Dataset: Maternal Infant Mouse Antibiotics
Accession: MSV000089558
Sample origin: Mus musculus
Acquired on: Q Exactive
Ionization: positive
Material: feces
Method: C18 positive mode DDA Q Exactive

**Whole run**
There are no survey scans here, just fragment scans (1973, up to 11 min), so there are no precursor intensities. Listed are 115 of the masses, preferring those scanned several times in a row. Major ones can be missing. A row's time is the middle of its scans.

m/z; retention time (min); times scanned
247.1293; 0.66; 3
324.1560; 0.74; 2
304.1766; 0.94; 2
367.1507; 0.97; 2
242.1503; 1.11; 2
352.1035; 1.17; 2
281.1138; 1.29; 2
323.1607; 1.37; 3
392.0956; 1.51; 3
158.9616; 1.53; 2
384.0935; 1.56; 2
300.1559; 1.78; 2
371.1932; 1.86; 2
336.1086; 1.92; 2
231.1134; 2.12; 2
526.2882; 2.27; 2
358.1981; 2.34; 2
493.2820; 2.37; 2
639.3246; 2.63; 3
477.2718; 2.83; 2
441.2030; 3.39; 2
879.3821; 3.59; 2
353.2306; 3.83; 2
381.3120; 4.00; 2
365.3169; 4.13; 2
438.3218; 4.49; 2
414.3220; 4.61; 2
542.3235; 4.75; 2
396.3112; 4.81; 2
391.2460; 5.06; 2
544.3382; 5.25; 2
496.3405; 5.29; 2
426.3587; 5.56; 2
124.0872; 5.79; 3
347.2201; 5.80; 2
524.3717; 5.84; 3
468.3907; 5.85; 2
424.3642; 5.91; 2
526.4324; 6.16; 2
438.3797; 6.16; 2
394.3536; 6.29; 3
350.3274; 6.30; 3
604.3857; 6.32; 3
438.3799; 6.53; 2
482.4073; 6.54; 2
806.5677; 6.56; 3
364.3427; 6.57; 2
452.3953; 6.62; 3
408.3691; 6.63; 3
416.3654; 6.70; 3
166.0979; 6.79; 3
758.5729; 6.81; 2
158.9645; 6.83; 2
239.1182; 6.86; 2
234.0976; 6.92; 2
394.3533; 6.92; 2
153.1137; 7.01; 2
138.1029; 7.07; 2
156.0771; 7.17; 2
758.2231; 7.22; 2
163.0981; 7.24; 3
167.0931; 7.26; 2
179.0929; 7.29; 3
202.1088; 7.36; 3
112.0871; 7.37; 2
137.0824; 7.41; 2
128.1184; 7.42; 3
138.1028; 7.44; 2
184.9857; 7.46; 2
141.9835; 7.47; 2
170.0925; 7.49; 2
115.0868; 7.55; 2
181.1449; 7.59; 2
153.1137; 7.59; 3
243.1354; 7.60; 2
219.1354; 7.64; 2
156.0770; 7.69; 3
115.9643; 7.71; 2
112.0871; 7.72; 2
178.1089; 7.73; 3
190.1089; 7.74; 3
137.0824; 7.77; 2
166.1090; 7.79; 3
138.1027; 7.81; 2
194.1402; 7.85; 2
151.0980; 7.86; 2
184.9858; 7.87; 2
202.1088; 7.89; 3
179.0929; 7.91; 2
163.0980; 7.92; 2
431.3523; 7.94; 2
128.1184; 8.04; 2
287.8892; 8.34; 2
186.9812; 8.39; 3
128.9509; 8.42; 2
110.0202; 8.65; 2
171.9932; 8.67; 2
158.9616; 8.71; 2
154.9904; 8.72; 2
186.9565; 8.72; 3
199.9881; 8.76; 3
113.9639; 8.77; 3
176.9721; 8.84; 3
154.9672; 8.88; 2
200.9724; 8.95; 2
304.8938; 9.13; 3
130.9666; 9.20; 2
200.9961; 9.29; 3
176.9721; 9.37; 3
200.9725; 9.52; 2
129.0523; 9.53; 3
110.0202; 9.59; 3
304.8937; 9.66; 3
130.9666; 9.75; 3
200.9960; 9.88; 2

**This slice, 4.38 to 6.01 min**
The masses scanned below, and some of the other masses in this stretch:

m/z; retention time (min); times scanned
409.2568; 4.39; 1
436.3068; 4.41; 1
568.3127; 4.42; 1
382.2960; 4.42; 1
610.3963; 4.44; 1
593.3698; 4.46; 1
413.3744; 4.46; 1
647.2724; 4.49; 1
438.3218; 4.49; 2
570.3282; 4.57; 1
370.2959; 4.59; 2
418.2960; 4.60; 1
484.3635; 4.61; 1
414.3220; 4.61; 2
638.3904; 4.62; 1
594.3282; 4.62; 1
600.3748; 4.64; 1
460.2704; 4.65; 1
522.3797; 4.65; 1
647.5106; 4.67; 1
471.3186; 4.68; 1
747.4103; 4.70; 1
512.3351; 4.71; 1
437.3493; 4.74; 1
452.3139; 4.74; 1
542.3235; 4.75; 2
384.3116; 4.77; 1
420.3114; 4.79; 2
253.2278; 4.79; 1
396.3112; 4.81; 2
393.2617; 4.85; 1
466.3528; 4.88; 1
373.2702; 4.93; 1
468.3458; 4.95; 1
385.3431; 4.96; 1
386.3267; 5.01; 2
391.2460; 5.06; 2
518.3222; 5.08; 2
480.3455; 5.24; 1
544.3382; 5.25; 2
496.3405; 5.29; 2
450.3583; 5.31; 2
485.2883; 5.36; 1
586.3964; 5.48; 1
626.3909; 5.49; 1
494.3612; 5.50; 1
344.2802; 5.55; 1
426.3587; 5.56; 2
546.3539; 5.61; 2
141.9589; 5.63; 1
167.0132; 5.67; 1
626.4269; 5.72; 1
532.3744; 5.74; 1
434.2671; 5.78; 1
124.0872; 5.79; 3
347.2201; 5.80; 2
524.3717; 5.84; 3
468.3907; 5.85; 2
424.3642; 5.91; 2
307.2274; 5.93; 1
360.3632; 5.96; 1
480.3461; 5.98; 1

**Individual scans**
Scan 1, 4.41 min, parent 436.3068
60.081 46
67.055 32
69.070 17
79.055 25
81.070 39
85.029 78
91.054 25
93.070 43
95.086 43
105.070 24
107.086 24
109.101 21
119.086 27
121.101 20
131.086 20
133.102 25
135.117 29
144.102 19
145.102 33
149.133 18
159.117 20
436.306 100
[M+H]+ of CAR 18:4;O, C25H41NO5 (rule-based lipid annotation). Only the carbons, unsaturation and extra oxygens of the chain are known.
Peaks: 60.081: C3H10N+; 67.055: C5H7+; 69.070: C5H9+; 79.055: C6H7+; 81.070: C6H9+; 85.029: C4H5O2+; 91.054: C7H7+; 93.070: C7H9+; 95.086: C7H11+; 105.070: C8H9+; 107.086: C8H11+; 109.101: C8H13+; 119.086: C9H11+; 121.101: C9H13+; 131.086: C10H11+; 133.102: C10H13+; 135.117: C10H15+; 144.102: C7H14NO2+; 145.102: C11H13+; 149.133: C11H17+; 159.117: C12H15+; 436.306: precursor

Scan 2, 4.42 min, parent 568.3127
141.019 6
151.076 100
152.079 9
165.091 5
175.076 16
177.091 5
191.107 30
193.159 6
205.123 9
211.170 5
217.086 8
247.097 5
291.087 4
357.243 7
Ion C29H46NO10+, likely [M+NH4]+ of C29H42O10; structure open.
Peaks: 141.019: C6H5O4+; 151.076: C9H11O2+; 165.091: C10H13O2+; 175.076: C11H11O2+; 177.091: C11H13O2+; 191.107: C12H15O2+; 193.159: C13H21O+; 205.123: C13H17O2+; 211.170: C13H23O2+; 217.086: C13H13O3+; 247.097: C14H15O4+; 291.087: C15H15O6+; 357.243: C23H33O3+

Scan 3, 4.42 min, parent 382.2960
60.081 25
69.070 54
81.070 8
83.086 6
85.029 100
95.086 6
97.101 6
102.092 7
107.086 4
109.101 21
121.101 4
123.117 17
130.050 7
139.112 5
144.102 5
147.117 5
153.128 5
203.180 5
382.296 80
acylcarnitine; CAR 15:2; C22H39NO4; [M+H]+.
Peaks: 60.081: C3H10N+; 69.070: C5H9+; 81.070: C6H9+; 83.086: C6H11+; 85.029: C4H5O2+; 95.086: C7H11+; 97.101: C7H13+; 102.092: C5H12NO+; 107.086: C8H11+; 109.101: C8H13+; 121.101: C9H13+; 123.117: C9H15+; 130.050: C5H8NO3+; 139.112: C9H15O+; 144.102: C7H14NO2+; 147.117: C11H15+; 153.128: C10H17O+; 203.180: C15H23+ loss of C7H17NO4; 382.296: precursor

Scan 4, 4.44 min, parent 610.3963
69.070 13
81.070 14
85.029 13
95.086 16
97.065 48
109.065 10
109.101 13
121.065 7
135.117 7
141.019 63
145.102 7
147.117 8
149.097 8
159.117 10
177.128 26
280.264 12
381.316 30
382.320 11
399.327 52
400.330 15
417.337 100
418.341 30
Ion C33H56NO9+, likely [M+NH4]+ of C33H52O9; structure open.
Peaks: 69.070: C5H9+; 81.070: C6H9+; 85.029: C4H5O2+; 95.086: C7H11+; 97.065: C6H9O+; 109.065: C7H9O+; 109.101: C8H13+; 121.065: C8H9O+; 135.117: C10H15+; 141.019: C6H5O4+; 145.102: C11H13+; 147.117: C11H15+; 149.097: C10H13O+; 159.117: C12H15+; 177.128: C12H17O+; 280.264: C18H34NO+; 381.316: C27H41O+; 399.327: C27H43O2+; 417.337: C27H45O3+ loss of C6H11NO6

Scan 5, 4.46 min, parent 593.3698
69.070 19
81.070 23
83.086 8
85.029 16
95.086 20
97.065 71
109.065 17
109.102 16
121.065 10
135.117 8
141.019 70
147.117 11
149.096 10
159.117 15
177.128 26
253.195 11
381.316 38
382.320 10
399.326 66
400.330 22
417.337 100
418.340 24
Elutes with scan 4, and the two masses fit one molecule, C33H52O9, as [M+NH4]+ there and [M+H]+ here. That would make the ion C33H53O9+.
Peaks: 69.070: C5H9+; 81.070: C6H9+; 83.086: C6H11+; 85.029: C4H5O2+; 95.086: C7H11+; 97.065: C6H9O+; 109.065: C7H9O+; 109.102: C8H13+; 121.065: C8H9O+; 135.117: C10H15+; 141.019: C6H5O4+; 147.117: C11H15+; 149.096: C10H13O+; 159.117: C12H15+; 177.128: C12H17O+; 253.195: C19H25+; 381.316: C27H41O+; 399.326: C27H43O2+ loss of C6H10O7; 417.337: C27H45O3+ loss of C6H8O6

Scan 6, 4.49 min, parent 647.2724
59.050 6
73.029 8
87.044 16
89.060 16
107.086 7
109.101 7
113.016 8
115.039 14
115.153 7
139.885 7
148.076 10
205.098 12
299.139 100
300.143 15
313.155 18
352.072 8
Fragments with one fitting formula: 115.039 C5H7O3+, 109.101 C8H13+, 107.086 C8H11+, 89.060 C4H9O2+, 87.044 C4H7O2+, 73.029 C3H5O2+, 59.050 C3H7O+. Often a marker: 89.060 (polyethylene glycol unit); isomers are possible. Candidate ion formulas, none certain: C34H39N4O9+ 0.09. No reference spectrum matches.

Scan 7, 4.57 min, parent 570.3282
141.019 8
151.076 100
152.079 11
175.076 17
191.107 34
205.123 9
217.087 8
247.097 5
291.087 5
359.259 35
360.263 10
Ion C29H48NO10+, likely [M+NH4]+ of C29H44O10; structure open.
Peaks: 141.019: C6H5O4+; 151.076: C9H11O2+; 175.076: C11H11O2+; 191.107: C12H15O2+; 205.123: C13H17O2+; 217.087: C13H13O3+; 247.097: C14H15O4+; 291.087: C15H15O6+; 359.259: C23H35O3+

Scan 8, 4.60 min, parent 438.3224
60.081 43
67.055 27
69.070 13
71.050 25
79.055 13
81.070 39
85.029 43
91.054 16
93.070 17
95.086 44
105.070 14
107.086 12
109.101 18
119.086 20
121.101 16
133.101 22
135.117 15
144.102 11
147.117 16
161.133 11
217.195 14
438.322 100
Fragments are those of a acylcarnitine. Mass fits CAR 18:3;O, C25H43NO5, as [M+H]+. The places of the oxygens and of any double bond are not determined.
Peaks: 60.081: C3H10N+; 67.055: C5H7+; 69.070: C5H9+; 71.050: C4H7O+; 79.055: C6H7+; 81.070: C6H9+; 85.029: C4H5O2+; 91.054: C7H7+; 93.070: C7H9+; 95.086: C7H11+; 105.070: C8H9+; 107.086: C8H11+; 109.101: C8H13+; 119.086: C9H11+; 121.101: C9H13+; 133.101: C10H13+; 135.117: C10H15+; 144.102: C7H14NO2+; 147.117: C11H15+; 161.133: C12H17+; 217.195: C16H25+; 438.322: precursor

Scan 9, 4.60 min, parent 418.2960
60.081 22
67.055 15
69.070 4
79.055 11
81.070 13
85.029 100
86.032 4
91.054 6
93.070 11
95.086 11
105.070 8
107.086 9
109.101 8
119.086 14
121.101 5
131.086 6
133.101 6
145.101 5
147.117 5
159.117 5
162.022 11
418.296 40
A weak lead: CAR 18:5, C25H39NO4, [M+H]+.
Peaks: 60.081: C3H10N+; 67.055: C5H7+; 69.070: C5H9+; 79.055: C6H7+; 81.070: C6H9+; 85.029: C4H5O2+; 91.054: C7H7+; 93.070: C7H9+; 95.086: C7H11+; 105.070: C8H9+; 107.086: C8H11+; 109.101: C8H13+; 119.086: C9H11+; 121.101: C9H13+; 131.086: C10H11+; 133.101: C10H13+; 145.101: C11H13+; 147.117: C11H15+; 159.117: C12H15+; 418.296: precursor

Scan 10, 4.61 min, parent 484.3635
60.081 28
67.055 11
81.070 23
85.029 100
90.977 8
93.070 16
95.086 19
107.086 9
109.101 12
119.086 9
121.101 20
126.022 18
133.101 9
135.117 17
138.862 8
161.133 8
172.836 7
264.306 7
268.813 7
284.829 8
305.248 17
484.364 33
[M+H]+ of CAR 20:2;O2, C27H49NO6 (rule-based lipid annotation).
Peaks: 60.081: C3H10N+; 67.055: C5H7+; 81.070: C6H9+; 85.029: C4H5O2+; 93.070: C7H9+; 95.086: C7H11+; 107.086: C8H11+; 109.101: C8H13+; 119.086: C9H11+; 121.101: C9H13+; 133.101: C10H13+; 135.117: C10H15+; 161.133: C12H17+; 305.248: C20H33O2+ loss of C7H17NO4; 484.364: precursor

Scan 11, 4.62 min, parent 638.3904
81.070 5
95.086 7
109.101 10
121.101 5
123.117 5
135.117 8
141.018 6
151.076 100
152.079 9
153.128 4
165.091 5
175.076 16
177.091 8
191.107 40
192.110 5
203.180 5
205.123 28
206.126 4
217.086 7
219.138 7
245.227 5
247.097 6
Ion C34H56NO10+, likely [M+NH4]+ of C34H52O10; structure open. Class: Prenol lipids.
Peaks: 81.070: C6H9+; 95.086: C7H11+; 109.101: C8H13+; 121.101: C9H13+; 123.117: C9H15+; 135.117: C10H15+; 141.018: C6H5O4+; 151.076: C9H11O2+; 153.128: C10H17O+; 165.091: C10H13O2+; 175.076: C11H11O2+; 177.091: C11H13O2+; 191.107: C12H15O2+; 203.180: C15H23+; 205.123: C13H17O2+; 217.086: C13H13O3+; 219.138: C14H19O2+; 245.227: C18H29+; 247.097: C14H15O4+

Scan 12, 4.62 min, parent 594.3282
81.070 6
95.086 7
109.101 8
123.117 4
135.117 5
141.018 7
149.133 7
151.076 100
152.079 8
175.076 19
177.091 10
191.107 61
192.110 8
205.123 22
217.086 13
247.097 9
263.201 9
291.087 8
Ion C31H48NO10+, likely [M+NH4]+ of C31H44O10; structure open.
Peaks: 81.070: C6H9+; 95.086: C7H11+; 109.101: C8H13+; 123.117: C9H15+; 135.117: C10H15+; 141.018: C6H5O4+; 149.133: C11H17+; 151.076: C9H11O2+; 175.076: C11H11O2+; 177.091: C11H13O2+; 191.107: C12H15O2+; 205.123: C13H17O2+; 217.086: C13H13O3+; 247.097: C14H15O4+; 263.201: C17H27O2+; 291.087: C15H15O6+

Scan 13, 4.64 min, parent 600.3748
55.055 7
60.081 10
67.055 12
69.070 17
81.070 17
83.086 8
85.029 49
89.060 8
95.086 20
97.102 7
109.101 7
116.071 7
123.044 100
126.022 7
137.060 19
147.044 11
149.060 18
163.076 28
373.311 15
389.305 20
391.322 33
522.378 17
Fragments with one fitting formula: 137.060 C8H9O2+, 123.044 C7H7O2+, 116.071 C5H10NO2+, 109.101 C8H13+, 97.102 C7H13+, 95.086 C7H11+, 89.060 C4H9O2+, 85.029 C4H5O2+, 83.086 C6H11+, 81.070 C6H9+, 69.070 C5H9+, 67.055 C5H7+, 60.081 C3H10N+, 55.055 C4H7+. Often a marker: 85.029 (the acylcarnitine marker); isomers are possible. No confident formula. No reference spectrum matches.

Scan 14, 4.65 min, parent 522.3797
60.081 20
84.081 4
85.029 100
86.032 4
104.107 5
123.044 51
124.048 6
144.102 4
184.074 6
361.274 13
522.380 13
Ion C30H52NO6+, likely [M+H]+ of C30H51NO6; structure open. Class: Fatty Acyls.
Peaks: 60.081: C3H10N+; 84.081: C5H10N+; 85.029: C4H5O2+; 104.107: C5H14NO+; 123.044: C7H7O2+; 144.102: C7H14NO2+; 361.274: C23H37O3+ loss of C7H15NO3; 522.380: precursor
Structure candidates for C30H51NO6 [M+H]+, most likely first: C[N+](C)(C)CC(CC(=O)[O-])OC(=O)CCCCCCCCCCCCCCCCc1cc(O)cc(O)c1 (in silico) 18%; CC(CCCCCCCCCCCCCCc1cc(O)cc(O)c1)C(=O)OC(CC(=O)[O-])C[N+](C)(C)C (in silico) 3%; not listed 79%

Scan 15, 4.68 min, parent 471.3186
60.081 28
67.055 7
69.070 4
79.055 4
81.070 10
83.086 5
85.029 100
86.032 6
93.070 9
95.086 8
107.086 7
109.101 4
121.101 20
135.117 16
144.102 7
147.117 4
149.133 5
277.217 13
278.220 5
Fragments with one fitting formula: 144.102 C7H14NO2+, 135.117 C10H15+, 121.101 C9H13+, 107.086 C8H11+, 95.086 C7H11+, 93.070 C7H9+, 85.029 C4H5O2+, 83.086 C6H11+, 81.070 C6H9+, 67.055 C5H7+, 60.081 C3H10N+. Often a marker: 85.029 (the acylcarnitine marker); isomers are possible. Candidate ion formulas, none certain: C23H43N4O6+ 0.40. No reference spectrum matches.

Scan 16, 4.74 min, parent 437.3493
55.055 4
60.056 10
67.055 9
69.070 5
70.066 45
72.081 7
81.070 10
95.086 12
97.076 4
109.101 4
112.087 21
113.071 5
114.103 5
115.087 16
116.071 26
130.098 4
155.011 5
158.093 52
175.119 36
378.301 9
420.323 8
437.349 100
Ion C24H45N4O3+, likely [M+H]+ of C24H44N4O3; structure open.
Peaks: 55.055: C4H7+; 67.055: C5H7+; 69.070: C5H9+; 70.066: C4H8N+; 72.081: C4H10N+; 81.070: C6H9+; 95.086: C7H11+; 97.076: C5H9N2+; 109.101: C8H13+; 112.087: C5H10N3+; 113.071: C5H9N2O+; 114.103: C5H12N3+; 115.087: C5H11N2O+; 116.071: C5H10NO2+; 130.098: C5H12N3O+; 158.093: C6H12N3O2+; 175.119: C6H15N4O2+; 378.301: C23H40NO3+ loss of CH5N3; 420.323: C24H42N3O3+ loss of NH3; 437.349: precursor

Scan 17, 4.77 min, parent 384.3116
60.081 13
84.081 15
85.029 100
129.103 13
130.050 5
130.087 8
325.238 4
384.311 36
Lipid: CAR 15:1 (C22H41NO4, [M+H]+). Double-bond position and branching are not determined.
Peaks: 60.081: C3H10N+; 84.081: C5H10N+; 85.029: C4H5O2+; 130.050: C5H8NO3+; 130.087: C6H12NO2+; 325.238: C19H33O4+ loss of C3H9N; 384.311: precursor

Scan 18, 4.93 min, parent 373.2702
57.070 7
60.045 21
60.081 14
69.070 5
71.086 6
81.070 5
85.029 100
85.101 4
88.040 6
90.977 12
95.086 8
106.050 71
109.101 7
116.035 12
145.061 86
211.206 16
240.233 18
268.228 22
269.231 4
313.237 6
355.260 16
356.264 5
Tentatively CCCCCCCCCCCCCC(=O)NCC(=O)NC(CO)C(=O)O or a related isomer (C19H36N2O5, [M+H]+). Class: Carboxylic acids and derivatives.
Peaks: 57.070: C4H9+; 60.045: C2H6NO+; 60.081: C3H10N+; 69.070: C5H9+; 71.086: C5H11+; 81.070: C6H9+; 85.029: C4H5O2+; 85.101: C6H13+; 88.040: C3H6NO2+; 95.086: C7H11+; 106.050: C3H8NO3+; 109.101: C8H13+; 116.035: C4H6NO3+; 145.061: C5H9N2O3+; 211.206: C14H27O+ loss of C5H10N2O4; 240.233: C15H30NO+ loss of C4H7NO4; 268.228: C16H30NO2+ loss of C3H7NO3; 313.237: C18H33O4+ loss of CH4N2O; 355.260: C19H35N2O4+ loss of H2O

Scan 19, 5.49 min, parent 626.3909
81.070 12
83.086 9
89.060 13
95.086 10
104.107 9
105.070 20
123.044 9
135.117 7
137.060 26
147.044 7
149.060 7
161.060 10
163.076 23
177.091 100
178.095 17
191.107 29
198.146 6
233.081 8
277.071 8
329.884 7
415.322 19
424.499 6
Ion formula probably C33H56NO10+.
Peaks: 81.070: C6H9+; 83.086: C6H11+; 89.060: C4H9O2+; 95.086: C7H11+; 105.070: C8H9+; 123.044: C7H7O2+; 135.117: C10H15+; 137.060: C8H9O2+; 147.044: C9H7O2+; 149.060: C9H9O2+; 161.060: C10H9O2+; 163.076: C10H11O2+; 177.091: C11H13O2+; 191.107: C12H15O2+; 233.081: C13H13O4+; 277.071: C14H13O6+; 415.322: C27H43O3+

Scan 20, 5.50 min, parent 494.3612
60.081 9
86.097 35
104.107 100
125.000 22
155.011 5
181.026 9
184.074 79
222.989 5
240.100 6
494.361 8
Probably LPC O-17:1, C25H52NO6P, as [M+H]+.
Peaks: 60.081: C3H10N+; 86.097: C5H12N+; 104.107: C5H14NO+; 125.000: C2H6O4P+; 155.011: C3H8O5P+; 181.026: C5H10O5P+; 184.074: C5H15NO4P+; 240.100: C8H19NO5P+; 494.361: precursor

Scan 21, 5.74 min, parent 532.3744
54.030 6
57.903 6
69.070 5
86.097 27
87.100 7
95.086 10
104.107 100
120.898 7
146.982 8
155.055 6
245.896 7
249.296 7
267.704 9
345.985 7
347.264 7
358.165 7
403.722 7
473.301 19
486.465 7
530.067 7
Probably LPC O-18:0, C26H56NO6P, as [M+Na]+. This scan alone may not settle the call.
Peaks: 69.070: C5H9+; 86.097: C5H12N+; 95.086: C7H11+; 104.107: C5H14NO+; 146.982: C2H5NaO4P+; 473.301: C23H47NaO6P+ loss of C3H9N

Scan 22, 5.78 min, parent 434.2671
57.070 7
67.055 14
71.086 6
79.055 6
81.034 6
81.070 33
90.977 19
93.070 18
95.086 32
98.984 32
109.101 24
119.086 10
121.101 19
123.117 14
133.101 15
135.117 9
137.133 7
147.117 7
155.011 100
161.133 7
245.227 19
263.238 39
Ion formula probably C21H41NO6P+.
Peaks: 57.070: C4H9+; 67.055: C5H7+; 71.086: C5H11+; 79.055: C6H7+; 81.034: C5H5O+; 81.070: C6H9+; 93.070: C7H9+; 95.086: C7H11+; 98.984: H4O4P+; 109.101: C8H13+; 119.086: C9H11+; 121.101: C9H13+; 123.117: C9H15+; 133.101: C10H13+; 135.117: C10H15+; 137.133: C10H17+; 147.117: C11H15+; 155.011: C3H8O5P+; 161.133: C12H17+; 245.227: C18H29+; 263.238: C18H31O+ loss of C3H10NO5P
Structure candidates for C21H37O6P [M+NH4]+, most likely first: CPA(18:2(9Z,12Z)/0:0), CCCCCC=CCC=CCCCCCCCC(=O)OCC1COP(=O)(O)O1 44%; not listed 56%

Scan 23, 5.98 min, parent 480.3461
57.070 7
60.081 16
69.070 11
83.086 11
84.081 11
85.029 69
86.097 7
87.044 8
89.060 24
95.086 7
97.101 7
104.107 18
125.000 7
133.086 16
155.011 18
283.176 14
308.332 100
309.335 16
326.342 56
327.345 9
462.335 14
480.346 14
Probably LPE O-19:1, C24H50NO6P, as [M+H]+.
Peaks: 57.070: C4H9+; 60.081: C3H10N+; 69.070: C5H9+; 83.086: C6H11+; 84.081: C5H10N+; 85.029: C4H5O2+; 86.097: C5H12N+; 87.044: C4H7O2+; 95.086: C7H11+; 97.101: C7H13+; 104.107: C5H14NO+; 125.000: C2H6O4P+; 155.011: C3H8O5P+; 308.332: C21H42N+ loss of C3H9O6P; 326.342: C21H44NO+ loss of C3H7O5P; 462.335: C24H49NO5P+ loss of H2O; 480.346: precursor

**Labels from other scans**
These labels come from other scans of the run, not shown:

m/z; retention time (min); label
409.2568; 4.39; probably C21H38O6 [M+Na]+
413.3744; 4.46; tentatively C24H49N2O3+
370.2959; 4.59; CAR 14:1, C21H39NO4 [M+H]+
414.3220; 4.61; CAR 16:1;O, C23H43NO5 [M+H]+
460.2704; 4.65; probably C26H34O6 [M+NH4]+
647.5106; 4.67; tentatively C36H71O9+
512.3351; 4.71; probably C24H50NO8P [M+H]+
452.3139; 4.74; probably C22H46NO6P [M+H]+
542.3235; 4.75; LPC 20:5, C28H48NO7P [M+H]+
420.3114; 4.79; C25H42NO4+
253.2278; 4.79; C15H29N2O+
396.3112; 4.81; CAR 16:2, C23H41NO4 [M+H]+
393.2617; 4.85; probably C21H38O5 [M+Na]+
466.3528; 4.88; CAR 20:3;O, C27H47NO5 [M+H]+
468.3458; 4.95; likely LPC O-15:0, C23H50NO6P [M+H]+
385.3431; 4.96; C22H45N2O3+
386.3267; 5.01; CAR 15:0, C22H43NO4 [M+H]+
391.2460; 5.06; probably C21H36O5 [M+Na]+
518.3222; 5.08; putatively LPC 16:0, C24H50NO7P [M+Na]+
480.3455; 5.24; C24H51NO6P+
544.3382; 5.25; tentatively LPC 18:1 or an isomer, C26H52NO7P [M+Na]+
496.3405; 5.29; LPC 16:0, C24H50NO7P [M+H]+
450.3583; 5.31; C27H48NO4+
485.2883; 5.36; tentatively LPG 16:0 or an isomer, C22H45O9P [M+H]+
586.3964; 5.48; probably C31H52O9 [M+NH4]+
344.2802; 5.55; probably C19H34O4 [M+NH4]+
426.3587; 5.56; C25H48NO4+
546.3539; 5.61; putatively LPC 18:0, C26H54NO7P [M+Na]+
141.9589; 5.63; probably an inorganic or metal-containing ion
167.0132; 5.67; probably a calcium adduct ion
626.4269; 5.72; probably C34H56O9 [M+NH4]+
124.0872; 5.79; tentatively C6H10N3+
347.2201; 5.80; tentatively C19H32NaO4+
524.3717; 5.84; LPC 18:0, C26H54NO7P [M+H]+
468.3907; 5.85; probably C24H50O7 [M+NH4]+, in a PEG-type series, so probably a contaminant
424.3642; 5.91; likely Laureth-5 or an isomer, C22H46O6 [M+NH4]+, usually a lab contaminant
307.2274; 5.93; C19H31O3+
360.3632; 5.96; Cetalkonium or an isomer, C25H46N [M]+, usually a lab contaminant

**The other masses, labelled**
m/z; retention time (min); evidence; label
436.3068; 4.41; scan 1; CAR 18:4;O, C25H41NO5 [M+H]+
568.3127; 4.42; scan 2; probably C29H42O10 [M+NH4]+
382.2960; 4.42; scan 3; CAR 15:2, C22H39NO4 [M+H]+
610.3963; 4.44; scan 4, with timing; probably [M+NH4]+ of the molecule that gives 593.3698 (C33H52O9)
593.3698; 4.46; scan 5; probably C33H52O9 [M+H]+
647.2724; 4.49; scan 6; not assigned
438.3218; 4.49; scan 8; CAR 18:3;O, C25H43NO5 [M+H]+
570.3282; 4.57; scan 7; probably C29H44O10 [M+NH4]+
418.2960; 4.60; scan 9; tentatively CAR 18:5, C25H39NO4 [M+H]+
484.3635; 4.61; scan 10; CAR 20:2;O2, C27H49NO6 [M+H]+
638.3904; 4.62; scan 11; probably C34H52O10 [M+NH4]+
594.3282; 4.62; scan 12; probably C31H44O10 [M+NH4]+
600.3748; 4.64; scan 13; not assigned
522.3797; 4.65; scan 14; probably C30H51NO6 [M+H]+
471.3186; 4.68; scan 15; not assigned
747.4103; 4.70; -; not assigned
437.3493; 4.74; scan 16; probably C24H44N4O3 [M+H]+
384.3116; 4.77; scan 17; CAR 15:1, C22H41NO4 [M+H]+
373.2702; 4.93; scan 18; tentatively CCCCCCCCCCCCCC(=O)NCC(=O)NC(CO)C(=O)O or an isomer, C19H36N2O5 [M+H]+
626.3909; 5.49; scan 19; tentatively C33H56NO10+
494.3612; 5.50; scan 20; likely LPC O-17:1, C25H52NO6P [M+H]+
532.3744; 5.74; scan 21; likely LPC O-18:0, C26H56NO6P [M+Na]+
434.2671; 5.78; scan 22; tentatively C21H41NO6P+
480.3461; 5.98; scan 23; likely LPE O-19:1, C24H50NO6P [M+H]+

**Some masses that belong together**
- At 4.46 min, 2 masses probably come from one molecule, C33H52O9: 593.3698 [M+H]+ and 610.3963 [M+NH4]+.